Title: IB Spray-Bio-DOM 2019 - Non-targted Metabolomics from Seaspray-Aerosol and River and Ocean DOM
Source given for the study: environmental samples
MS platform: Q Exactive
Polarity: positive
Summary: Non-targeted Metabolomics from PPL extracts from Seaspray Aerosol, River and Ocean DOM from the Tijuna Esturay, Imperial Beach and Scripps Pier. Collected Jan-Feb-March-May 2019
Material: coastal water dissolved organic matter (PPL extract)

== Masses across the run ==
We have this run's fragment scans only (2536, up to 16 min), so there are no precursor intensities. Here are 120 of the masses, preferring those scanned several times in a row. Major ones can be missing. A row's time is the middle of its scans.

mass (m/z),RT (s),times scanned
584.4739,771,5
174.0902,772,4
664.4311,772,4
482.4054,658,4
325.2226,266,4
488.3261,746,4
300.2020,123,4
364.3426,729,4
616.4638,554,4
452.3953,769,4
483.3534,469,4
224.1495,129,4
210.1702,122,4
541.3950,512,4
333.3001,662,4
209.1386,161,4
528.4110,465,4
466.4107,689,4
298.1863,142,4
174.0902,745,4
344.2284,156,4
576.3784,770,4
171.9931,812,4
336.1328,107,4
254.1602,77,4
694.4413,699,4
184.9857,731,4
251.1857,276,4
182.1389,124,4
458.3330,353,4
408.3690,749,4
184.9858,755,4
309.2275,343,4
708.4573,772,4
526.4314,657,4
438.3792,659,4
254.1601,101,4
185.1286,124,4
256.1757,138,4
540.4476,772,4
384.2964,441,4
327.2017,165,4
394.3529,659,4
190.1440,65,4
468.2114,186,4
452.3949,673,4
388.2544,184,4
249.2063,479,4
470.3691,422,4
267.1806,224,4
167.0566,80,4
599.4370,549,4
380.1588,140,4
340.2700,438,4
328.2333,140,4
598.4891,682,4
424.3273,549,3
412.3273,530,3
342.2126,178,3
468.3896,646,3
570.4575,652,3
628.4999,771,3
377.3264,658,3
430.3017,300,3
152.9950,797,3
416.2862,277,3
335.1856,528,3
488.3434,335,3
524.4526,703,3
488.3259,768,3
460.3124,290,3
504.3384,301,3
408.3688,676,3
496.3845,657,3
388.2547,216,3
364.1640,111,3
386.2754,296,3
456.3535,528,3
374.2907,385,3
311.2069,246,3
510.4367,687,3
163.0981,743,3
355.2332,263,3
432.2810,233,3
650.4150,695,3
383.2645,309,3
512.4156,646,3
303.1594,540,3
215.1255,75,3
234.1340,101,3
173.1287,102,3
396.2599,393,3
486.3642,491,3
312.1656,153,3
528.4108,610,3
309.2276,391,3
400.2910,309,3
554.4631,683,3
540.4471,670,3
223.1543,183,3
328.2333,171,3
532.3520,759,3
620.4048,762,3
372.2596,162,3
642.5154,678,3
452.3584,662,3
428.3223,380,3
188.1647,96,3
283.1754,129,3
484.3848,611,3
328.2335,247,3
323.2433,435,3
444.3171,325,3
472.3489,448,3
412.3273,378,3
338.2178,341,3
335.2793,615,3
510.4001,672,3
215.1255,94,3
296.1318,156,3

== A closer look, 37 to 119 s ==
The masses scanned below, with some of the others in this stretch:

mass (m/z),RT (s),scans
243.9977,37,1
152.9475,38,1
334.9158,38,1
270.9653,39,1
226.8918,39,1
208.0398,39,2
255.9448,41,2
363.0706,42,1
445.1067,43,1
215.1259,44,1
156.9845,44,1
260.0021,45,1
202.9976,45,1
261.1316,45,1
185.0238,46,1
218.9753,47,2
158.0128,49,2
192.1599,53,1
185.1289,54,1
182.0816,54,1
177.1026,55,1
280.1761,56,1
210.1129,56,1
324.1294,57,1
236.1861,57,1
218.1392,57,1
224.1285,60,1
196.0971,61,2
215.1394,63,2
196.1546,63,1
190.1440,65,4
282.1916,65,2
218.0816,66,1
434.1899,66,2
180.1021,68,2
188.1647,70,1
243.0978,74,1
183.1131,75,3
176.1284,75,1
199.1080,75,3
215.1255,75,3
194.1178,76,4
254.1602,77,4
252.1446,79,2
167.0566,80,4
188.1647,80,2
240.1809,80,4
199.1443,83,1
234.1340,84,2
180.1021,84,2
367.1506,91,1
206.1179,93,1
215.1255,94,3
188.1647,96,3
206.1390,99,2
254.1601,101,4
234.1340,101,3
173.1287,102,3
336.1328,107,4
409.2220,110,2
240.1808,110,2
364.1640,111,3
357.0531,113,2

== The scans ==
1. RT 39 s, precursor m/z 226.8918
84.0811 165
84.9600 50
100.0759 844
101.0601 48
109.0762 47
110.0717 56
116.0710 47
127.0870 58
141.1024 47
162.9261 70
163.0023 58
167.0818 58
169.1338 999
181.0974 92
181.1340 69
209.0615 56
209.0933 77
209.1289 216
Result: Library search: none. No formula scored well.

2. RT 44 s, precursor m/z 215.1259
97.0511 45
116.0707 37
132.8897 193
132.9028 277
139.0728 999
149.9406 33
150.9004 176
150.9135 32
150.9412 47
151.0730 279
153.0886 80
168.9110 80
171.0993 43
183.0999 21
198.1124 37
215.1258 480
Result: Likely formula C7H14N6O2 ([M+H]+, ion C7H15N6O2+). Confidence 0.94.

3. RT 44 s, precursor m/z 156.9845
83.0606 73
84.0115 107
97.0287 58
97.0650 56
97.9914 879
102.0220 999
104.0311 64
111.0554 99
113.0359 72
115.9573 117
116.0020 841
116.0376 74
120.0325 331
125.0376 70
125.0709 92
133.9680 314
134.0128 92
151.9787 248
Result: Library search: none. No formula scored well.

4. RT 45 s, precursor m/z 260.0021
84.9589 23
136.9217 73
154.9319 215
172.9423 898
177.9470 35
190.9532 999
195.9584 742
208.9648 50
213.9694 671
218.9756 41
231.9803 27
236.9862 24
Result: Likely inorganic or metal-containing ion. Confidence 0.80.

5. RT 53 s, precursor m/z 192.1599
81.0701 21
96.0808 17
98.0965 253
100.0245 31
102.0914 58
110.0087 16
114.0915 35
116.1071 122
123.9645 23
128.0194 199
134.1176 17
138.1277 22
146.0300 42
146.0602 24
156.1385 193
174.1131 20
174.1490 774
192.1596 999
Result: Formula C9H21NO3, ion [M+H]+. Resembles Triisopropanolamine (OC(C)CN(CC(C)O)CC(C)O) but not peak for peak; possibly an isomer.
Peak formulas, by exact mass: 81.0701 C6H9+; 96.0808 C6H10N+; 98.0965 C6H12N+; 114.0915 C6H12NO+; 116.1071 C6H14NO+ loss of C3H8O2; 138.1277 C9H16N+ loss of 3 H2O; 156.1385 C9H18NO+ loss of 2 H2O; 174.1490 C9H20NO2+ loss of H2O; 192.1596 C9H22NO3+ precursor

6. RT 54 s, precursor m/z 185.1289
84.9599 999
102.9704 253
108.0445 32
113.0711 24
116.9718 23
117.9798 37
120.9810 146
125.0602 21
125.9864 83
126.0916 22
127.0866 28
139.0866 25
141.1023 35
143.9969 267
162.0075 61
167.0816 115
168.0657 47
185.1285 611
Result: Tentative composition C9H17N2O2+. This ion alone may not settle the call. Much of the strong signal is not assigned to this ion.

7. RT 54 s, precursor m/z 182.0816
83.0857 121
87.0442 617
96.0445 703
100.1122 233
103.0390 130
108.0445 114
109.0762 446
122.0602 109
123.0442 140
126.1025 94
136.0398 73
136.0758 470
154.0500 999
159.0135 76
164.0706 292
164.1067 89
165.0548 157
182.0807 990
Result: Likely formula C9H11NO3 ([M+H]+, ion C9H12NO3+). Confidence 0.85.
Chance of each structure for C9H11NO3 [M+H]+: Tyrosine, NC(Cc1ccc(O)cc1)C(=O)O, p=0.45; other, p=0.55
Peak formulas, by exact mass: 83.0857 C6H11+ loss of C3HNO3; 87.0442 C4H7O2+ loss of C5H5NO; 96.0445 C5H6NO+ loss of C4H6O2; 103.0390 C4H7O3+ loss of C5H5N; 108.0445 C6H6NO+ loss of C3H6O2; 122.0602 C7H8NO+ loss of C2H4O2; 123.0442 C7H7O2+ loss of C2H5NO; 136.0398 C7H6NO2+ loss of C2H6O; 136.0758 C8H10NO+ loss of CH2O2; 154.0500 C7H8NO3+ loss of C2H4; 164.0706 C9H10NO2+ loss of H2O; 165.0548 C9H9O3+ loss of NH3; 182.0807 C9H12NO3+ precursor

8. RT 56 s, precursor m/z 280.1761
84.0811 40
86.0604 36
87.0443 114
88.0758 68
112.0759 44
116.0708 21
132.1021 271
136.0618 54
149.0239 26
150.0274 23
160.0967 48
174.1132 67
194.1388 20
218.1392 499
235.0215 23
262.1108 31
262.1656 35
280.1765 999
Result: Level 4: C12H26NO6+.
Peak formulas, by exact mass: 84.0811 C5H10N+; 86.0604 C4H8NO+; 87.0443 C4H7O2+; 88.0758 C4H10NO+; 112.0759 C6H10NO+; 116.0708 C5H10NO2+; 132.1021 C6H14NO2+; 160.0967 C7H14NO3+; 174.1132 C8H16NO3+; 194.1388 C8H20NO4+ loss of C4H6O2; 218.1392 C10H20NO4+ loss of C2H6O2; 262.1656 C12H24NO5+ loss of H2O; 280.1765 C12H26NO6+ precursor

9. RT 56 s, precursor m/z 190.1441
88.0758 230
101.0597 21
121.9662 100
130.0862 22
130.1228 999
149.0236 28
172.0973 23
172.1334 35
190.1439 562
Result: Ion formula C9H20NO3+; adduct and structure open. Confidence 1.00.
Peak formulas, by exact mass: 88.0758 C4H10NO+; 130.1228 C7H16NO+ loss of C2H4O2; 190.1439 C9H20NO3+ precursor

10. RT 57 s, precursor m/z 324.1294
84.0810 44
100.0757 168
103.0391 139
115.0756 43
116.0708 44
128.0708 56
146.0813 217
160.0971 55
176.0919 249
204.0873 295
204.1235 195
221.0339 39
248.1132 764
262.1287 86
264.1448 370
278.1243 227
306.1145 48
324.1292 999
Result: Likely formula C12H21NO9 ([M+H]+, ion C12H22NO9+). Confidence 0.76.
Peak formulas, by exact mass: 84.0810 C5H10N+; 100.0757 C5H10NO+; 103.0391 C4H7O3+; 115.0756 C6H11O2+; 116.0708 C5H10NO2+; 128.0708 C6H10NO2+; 146.0813 C6H12NO3+; 160.0971 C7H14NO3+; 176.0919 C7H14NO4+; 204.0873 C8H14NO5+; 204.1235 C9H18NO4+; 248.1132 C10H18NO6+ loss of C2H4O3; 262.1287 C11H20NO6+ loss of CH2O3; 278.1243 C11H20NO7+ loss of CH2O2; 324.1292 C12H22NO9+ precursor

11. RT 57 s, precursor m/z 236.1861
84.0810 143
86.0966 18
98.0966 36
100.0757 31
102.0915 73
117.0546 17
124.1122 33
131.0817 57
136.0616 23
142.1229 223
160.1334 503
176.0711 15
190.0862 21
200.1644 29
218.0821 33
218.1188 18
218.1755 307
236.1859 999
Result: Likely formula C11H25NO4 ([M+H]+, ion C11H26NO4+). Confidence 0.96. Likely class: Organooxygen compounds.
Peak formulas, by exact mass: 84.0810 C5H10N+; 98.0966 C6H12N+; 100.0757 C5H10NO+; 102.0915 C5H12NO+; 124.1122 C8H14N+; 142.1229 C8H16NO+; 160.1334 C8H18NO2+ loss of C3H8O2; 200.1644 C11H22NO2+ loss of 2 H2O; 218.1755 C11H24NO3+ loss of H2O; 236.1859 C11H26NO4+ precursor

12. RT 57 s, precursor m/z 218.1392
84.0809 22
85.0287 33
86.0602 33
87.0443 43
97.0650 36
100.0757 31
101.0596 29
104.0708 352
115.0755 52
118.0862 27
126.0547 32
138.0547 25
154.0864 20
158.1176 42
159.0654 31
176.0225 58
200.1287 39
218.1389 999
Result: Ion formula C10H20NO4+; adduct and structure open. Confidence 1.00.
Peak formulas, by exact mass: 84.0809 C5H10N+; 85.0287 C4H5O2+; 86.0602 C4H8NO+; 87.0443 C4H7O2+; 97.0650 C6H9O+; 100.0757 C5H10NO+; 101.0596 C5H9O2+; 104.0708 C4H10NO2+; 115.0755 C6H11O2+; 118.0862 C5H12NO2+; 138.0547 C7H8NO2+; 154.0864 C8H12NO2+; 158.1176 C8H16NO2+ loss of C2H4O2; 159.0654 C7H11O4+ loss of C3H9N; 200.1287 C10H18NO3+ loss of H2O; 218.1389 C10H20NO4+ precursor

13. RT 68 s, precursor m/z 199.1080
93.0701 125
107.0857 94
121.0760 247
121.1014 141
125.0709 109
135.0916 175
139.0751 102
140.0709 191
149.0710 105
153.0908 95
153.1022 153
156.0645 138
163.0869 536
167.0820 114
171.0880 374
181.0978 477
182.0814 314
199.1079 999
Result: Likely formula C9H14N2O3 ([M+H]+, ion C9H15N2O3+). Confidence 0.93.
Chance of each structure for C9H14N2O3 [M+H]+: 2-Methyl-3-(2',3',4'-trihydroxybutyl)pyrazine, Cc1nccnc1CC(O)C(O)CO, p=0.26; 4-(6-methylpyrazin-2-yl)butane-1,2,3-triol, Cc1cncc(CC(O)C(O)CO)n1, p=0.13; other, p=0.61
Peak formulas, by exact mass: 93.0701 C7H9+; 107.0857 C8H11+ loss of CH4N2O3; 121.0760 C7H9N2+ loss of C2H6O3; 125.0709 C6H9N2O+ loss of C3H6O2; 135.0916 C8H11N2+ loss of CH2O2 + H2O; 139.0751 C8H11O2+ loss of CH4N2O; 140.0709 C7H10NO2+ loss of C2H5NO; 149.0710 C8H9N2O+; 153.1022 C8H13N2O+ loss of CH2O2; 163.0869 C9H11N2O+ loss of 2 H2O; 167.0820 C8H11N2O2+ loss of CH4O; 181.0978 C9H13N2O2+ loss of H2O; 182.0814 C9H12NO3+ loss of NH3; 199.1079 C9H15N2O3+ precursor

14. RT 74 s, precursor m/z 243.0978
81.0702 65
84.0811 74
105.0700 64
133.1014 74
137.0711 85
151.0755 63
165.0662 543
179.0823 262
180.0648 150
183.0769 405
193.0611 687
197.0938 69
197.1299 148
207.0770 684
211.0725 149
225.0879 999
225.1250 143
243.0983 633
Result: Likely formula C10H14N2O5 ([M+H]+, ion C10H15N2O5+). Confidence 0.85.
Peak formulas, by exact mass: 81.0702 C6H9+; 84.0811 C5H10N+; 105.0700 C8H9+; 137.0711 C7H9N2O+; 151.0755 C9H11O2+ loss of CH4N2O3; 165.0662 C8H9N2O2+ loss of C2H6O3; 179.0823 C9H11N2O2+ loss of CH2O2 + H2O; 180.0648 C9H10NO3+ loss of CH5NO2; 183.0769 C8H11N2O3+ loss of C2H4O2; 193.0611 C9H9N2O3+; 207.0770 C10H11N2O3+ loss of 2 H2O; 211.0725 C9H11N2O4+ loss of CH4O; 225.0879 C10H13N2O4+ loss of H2O; 243.0983 C10H15N2O5+ precursor

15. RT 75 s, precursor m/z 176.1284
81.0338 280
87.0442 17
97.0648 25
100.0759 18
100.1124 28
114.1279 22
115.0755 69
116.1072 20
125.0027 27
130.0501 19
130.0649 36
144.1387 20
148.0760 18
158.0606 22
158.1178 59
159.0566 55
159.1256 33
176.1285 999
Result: Likely formula C8H17NO3 ([M+H]+, ion C8H18NO3+). Confidence 0.80.
Peak formulas, by exact mass: 81.0338 C5H5O+; 87.0442 C4H7O2+ loss of C4H11NO; 97.0648 C6H9O+; 100.0759 C5H10NO+ loss of C3H8O2; 100.1124 C6H14N+ loss of C2H4O3; 114.1279 C7H16N+ loss of CH2O3; 115.0755 C6H11O2+ loss of C2H7NO; 116.1072 C6H14NO+ loss of C2H4O2; 158.1178 C8H16NO2+ loss of H2O; 176.1285 C8H18NO3+ precursor

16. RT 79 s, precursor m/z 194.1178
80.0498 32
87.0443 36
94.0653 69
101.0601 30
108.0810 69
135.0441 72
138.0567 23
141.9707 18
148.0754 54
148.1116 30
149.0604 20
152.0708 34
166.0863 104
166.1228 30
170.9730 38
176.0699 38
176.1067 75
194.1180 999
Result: Ion formula C11H16NO2+; adduct and structure open. Confidence 0.97.
Peak formulas, by exact mass: 80.0498 C5H6N+; 87.0443 C4H7O2+; 94.0653 C6H8N+; 101.0601 C5H9O2+ loss of C6H7N; 108.0810 C7H10N+ loss of C4H6O2; 135.0441 C8H7O2+ loss of C3H9N; 148.0754 C9H10NO+ loss of C2H6O; 148.1116 C10H14N+ loss of CH2O2; 149.0604 C9H9O2+ loss of C2H7N; 152.0708 C8H10NO2+ loss of C3H6; 166.0863 C9H12NO2+ loss of C2H4; 166.1228 C10H16NO+ loss of CO; 176.1067 C11H14NO+ loss of H2O; 194.1180 C11H16NO2+ precursor

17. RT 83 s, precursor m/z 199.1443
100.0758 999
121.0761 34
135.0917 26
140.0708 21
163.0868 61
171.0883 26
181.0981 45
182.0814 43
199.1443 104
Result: Ion formula C10H19N2O2+; adduct and structure open. Confidence 0.99.
Peak formulas, by exact mass: 100.0758 C5H10NO+ loss of C5H9NO; 199.1443 C10H19N2O2+ precursor

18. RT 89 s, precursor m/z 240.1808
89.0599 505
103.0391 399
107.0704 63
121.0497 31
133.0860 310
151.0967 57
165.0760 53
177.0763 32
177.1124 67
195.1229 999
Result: Likely formula C10H22O5 ([M+NH4]+, ion C10H26NO5+). Confidence 0.93. Likely class: Organooxygen compounds.
Chance of each structure for C10H22O5 [M+NH4]+: 3,6,9,12-Tetraoxatetradecan-1-ol, CCOCCOCCOCCOCCO, p=0.43; other, p=0.57
Peak formulas, by exact mass: 89.0599 C4H9O2+; 103.0391 C4H7O3+; 107.0704 C4H11O3+; 151.0967 C6H15O4+ loss of C4H11NO; 177.1124 C8H17O4+; 195.1229 C8H19O5+ loss of C2H7N

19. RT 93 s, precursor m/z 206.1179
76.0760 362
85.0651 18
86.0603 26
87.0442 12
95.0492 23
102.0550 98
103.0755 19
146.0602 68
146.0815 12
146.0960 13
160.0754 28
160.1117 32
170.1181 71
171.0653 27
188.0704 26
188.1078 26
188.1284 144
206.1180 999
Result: Tentative composition C12H16NO2+. Confidence 0.85.
Peak formulas, by exact mass: 76.0760 C3H10NO+; 85.0651 C5H9O+; 86.0603 C4H8NO+; 95.0492 C6H7O+; 102.0550 C4H8NO2+; 103.0755 C5H11O2+; 146.0602 C9H8NO+ loss of C3H8O; 160.0754 C10H10NO+ loss of C2H6O; 160.1117 C11H14N+ loss of CH2O2; 188.1078 C12H14NO+ loss of H2O; 206.1180 C12H16NO2+ precursor

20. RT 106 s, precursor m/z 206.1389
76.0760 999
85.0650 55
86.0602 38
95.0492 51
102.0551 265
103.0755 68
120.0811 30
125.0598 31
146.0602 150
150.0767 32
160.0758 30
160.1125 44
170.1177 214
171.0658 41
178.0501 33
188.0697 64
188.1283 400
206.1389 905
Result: Formula C9H19NO4, ion [M+H]+. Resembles Dexpanthenol (OCC(C)(C)C(O)C(=O)NCCCO) but not peak for peak; possibly an isomer. (Lipids and lipid-like molecules / Fatty Acyls).
Peak formulas, by exact mass: 76.0760 C3H10NO+; 85.0650 C5H9O+; 86.0602 C4H8NO+; 95.0492 C6H7O+; 102.0551 C4H8NO2+; 103.0755 C5H11O2+; 170.1177 C9H16NO2+ loss of 2 H2O; 188.1283 C9H18NO3+ loss of H2O; 206.1389 C9H20NO4+ precursor

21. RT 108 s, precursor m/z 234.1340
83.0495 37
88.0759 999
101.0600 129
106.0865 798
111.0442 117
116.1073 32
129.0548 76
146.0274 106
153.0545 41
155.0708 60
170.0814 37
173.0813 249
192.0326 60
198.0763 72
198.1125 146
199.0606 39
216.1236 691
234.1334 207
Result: Likely formula C10H19NO5 ([M+H]+, ion C10H20NO5+). Confidence 0.98.
Chance of each structure for C10H19NO5 [M+H]+: O=C(O)CCCCC(=O)OCCNCCO (in silico), p=0.08; 6-[bis(2-hydroxyethyl)amino]-6-oxohexanoic acid, O=C(O)CCCCC(=O)N(CCO)CCO (in silico), p=0.04; other, p=0.88
Peak formulas, by exact mass: 88.0759 C4H10NO+; 101.0600 C5H9O2+; 106.0865 C4H12NO2+; 111.0442 C6H7O2+; 129.0548 C6H9O3+; 153.0545 C8H9O3+; 155.0708 C8H11O3+; 173.0813 C8H13O4+ loss of C2H7NO; 198.1125 C10H16NO3+ loss of 2 H2O; 216.1236 C10H18NO4+ loss of H2O; 234.1334 C10H20NO5+ precursor

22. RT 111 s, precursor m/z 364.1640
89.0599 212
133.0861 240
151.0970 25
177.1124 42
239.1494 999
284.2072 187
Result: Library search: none. No formula scored well. Neutral losses: SO3 to 284.2072. Fragments with one fitting formula: 89.0599 C4H9O2+. Often a marker: 89.0599 (polyethylene glycol unit); isomers are possible.

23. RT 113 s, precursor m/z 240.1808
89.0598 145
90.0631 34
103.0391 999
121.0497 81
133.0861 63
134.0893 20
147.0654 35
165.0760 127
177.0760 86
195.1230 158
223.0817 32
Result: Likely formula C10H22O5 ([M+NH4]+, ion C10H26NO5+). Confidence 0.79.
Peak formulas, by exact mass: 89.0598 C4H9O2+; 103.0391 C4H7O3+; 121.0497 C4H9O4+; 195.1230 C8H19O5+ loss of C2H7N

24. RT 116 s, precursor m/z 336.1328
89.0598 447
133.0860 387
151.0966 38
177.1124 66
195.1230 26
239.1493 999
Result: Tentatively O=S(=O)(O)OCCOCCOCCOCCOCCO (C10H22O9S, [M+NH4]+). Confidence 0.69.
Chance of each structure for C10H22O9S [M+NH4]+: O=S(=O)(O)OCCOCCOCCOCCOCCO, p=0.69; other, p=0.31
Peak formulas, by exact mass: 89.0598 C4H9O2+; 177.1124 C8H17O4+; 239.1493 C10H23O6+ loss of H3NO3S

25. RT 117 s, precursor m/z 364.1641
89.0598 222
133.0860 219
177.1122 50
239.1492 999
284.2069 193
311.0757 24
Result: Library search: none. Tentative formulas, best first: C14H27N3O6P+ 0.08. Neutral losses: SO3 to 284.2069. Fragments with one fitting formula: 89.0598 C4H9O2+. Often a marker: 89.0598 (polyethylene glycol unit); isomers are possible.

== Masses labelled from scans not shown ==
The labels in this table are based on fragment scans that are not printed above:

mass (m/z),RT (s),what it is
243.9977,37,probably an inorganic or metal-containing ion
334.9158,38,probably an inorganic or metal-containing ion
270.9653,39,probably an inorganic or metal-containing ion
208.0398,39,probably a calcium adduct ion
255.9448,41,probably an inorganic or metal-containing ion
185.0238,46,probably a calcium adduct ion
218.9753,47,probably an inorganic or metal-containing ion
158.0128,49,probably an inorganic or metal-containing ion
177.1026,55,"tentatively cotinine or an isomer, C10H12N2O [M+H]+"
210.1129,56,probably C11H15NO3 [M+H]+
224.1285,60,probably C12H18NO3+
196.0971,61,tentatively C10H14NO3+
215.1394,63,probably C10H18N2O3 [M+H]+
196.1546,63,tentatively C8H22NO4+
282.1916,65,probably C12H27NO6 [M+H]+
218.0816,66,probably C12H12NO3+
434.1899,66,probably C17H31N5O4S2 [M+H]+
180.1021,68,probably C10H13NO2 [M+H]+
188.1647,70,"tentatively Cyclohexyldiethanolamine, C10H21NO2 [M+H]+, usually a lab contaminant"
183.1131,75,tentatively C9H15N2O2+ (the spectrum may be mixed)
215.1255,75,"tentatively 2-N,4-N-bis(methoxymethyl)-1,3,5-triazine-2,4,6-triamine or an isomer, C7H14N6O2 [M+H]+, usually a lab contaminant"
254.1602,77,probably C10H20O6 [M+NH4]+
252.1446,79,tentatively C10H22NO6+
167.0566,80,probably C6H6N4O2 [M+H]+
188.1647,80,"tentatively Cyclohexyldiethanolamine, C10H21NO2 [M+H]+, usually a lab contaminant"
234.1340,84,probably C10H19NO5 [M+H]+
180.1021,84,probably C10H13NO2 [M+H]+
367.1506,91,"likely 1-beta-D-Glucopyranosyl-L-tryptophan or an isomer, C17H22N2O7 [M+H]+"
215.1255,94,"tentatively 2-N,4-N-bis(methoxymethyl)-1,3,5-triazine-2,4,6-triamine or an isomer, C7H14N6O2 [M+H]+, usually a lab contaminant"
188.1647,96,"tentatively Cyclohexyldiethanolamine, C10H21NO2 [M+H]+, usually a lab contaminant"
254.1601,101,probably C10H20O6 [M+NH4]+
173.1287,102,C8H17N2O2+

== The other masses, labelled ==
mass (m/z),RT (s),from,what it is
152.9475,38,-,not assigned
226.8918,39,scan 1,not assigned
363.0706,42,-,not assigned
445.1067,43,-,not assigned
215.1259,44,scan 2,probably C7H14N6O2 [M+H]+
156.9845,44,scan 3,not assigned
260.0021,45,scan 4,probably an inorganic or metal-containing ion
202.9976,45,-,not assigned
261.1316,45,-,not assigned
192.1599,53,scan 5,"tentatively Triisopropanolamine or an isomer, C9H21NO3 [M+H]+, usually a lab contaminant"
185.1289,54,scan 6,tentatively C9H17N2O2+ (the spectrum may be mixed)
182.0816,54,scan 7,probably C9H11NO3 [M+H]+
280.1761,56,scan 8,C12H26NO6+
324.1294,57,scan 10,probably C12H21NO9 [M+H]+
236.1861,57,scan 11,probably C11H25NO4 [M+H]+
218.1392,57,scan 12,C10H20NO4+
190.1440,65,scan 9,C9H20NO3+
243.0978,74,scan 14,probably C10H14N2O5 [M+H]+
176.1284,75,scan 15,probably C8H17NO3 [M+H]+
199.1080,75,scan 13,probably C9H14N2O3 [M+H]+
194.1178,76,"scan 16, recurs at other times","C11H16NO2+ (perhaps background, or a peak's tail)"
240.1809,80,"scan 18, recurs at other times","probably C10H22O5 [M+NH4]+ (perhaps background, or a peak's tail)"
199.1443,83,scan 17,C10H19N2O2+
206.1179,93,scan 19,tentatively C12H16NO2+
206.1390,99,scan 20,"tentatively Dexpanthenol or an isomer, C9H19NO4 [M+H]+"
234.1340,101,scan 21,probably C10H19NO5 [M+H]+
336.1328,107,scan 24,"tentatively O=S(=O)(O)OCCOCCOCCOCCOCCO, C10H22O9S [M+NH4]+, usually a lab contaminant"
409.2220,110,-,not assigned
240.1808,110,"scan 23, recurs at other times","probably C10H22O5 [M+NH4]+ (perhaps background, or a peak's tail)"
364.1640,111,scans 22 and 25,not assigned
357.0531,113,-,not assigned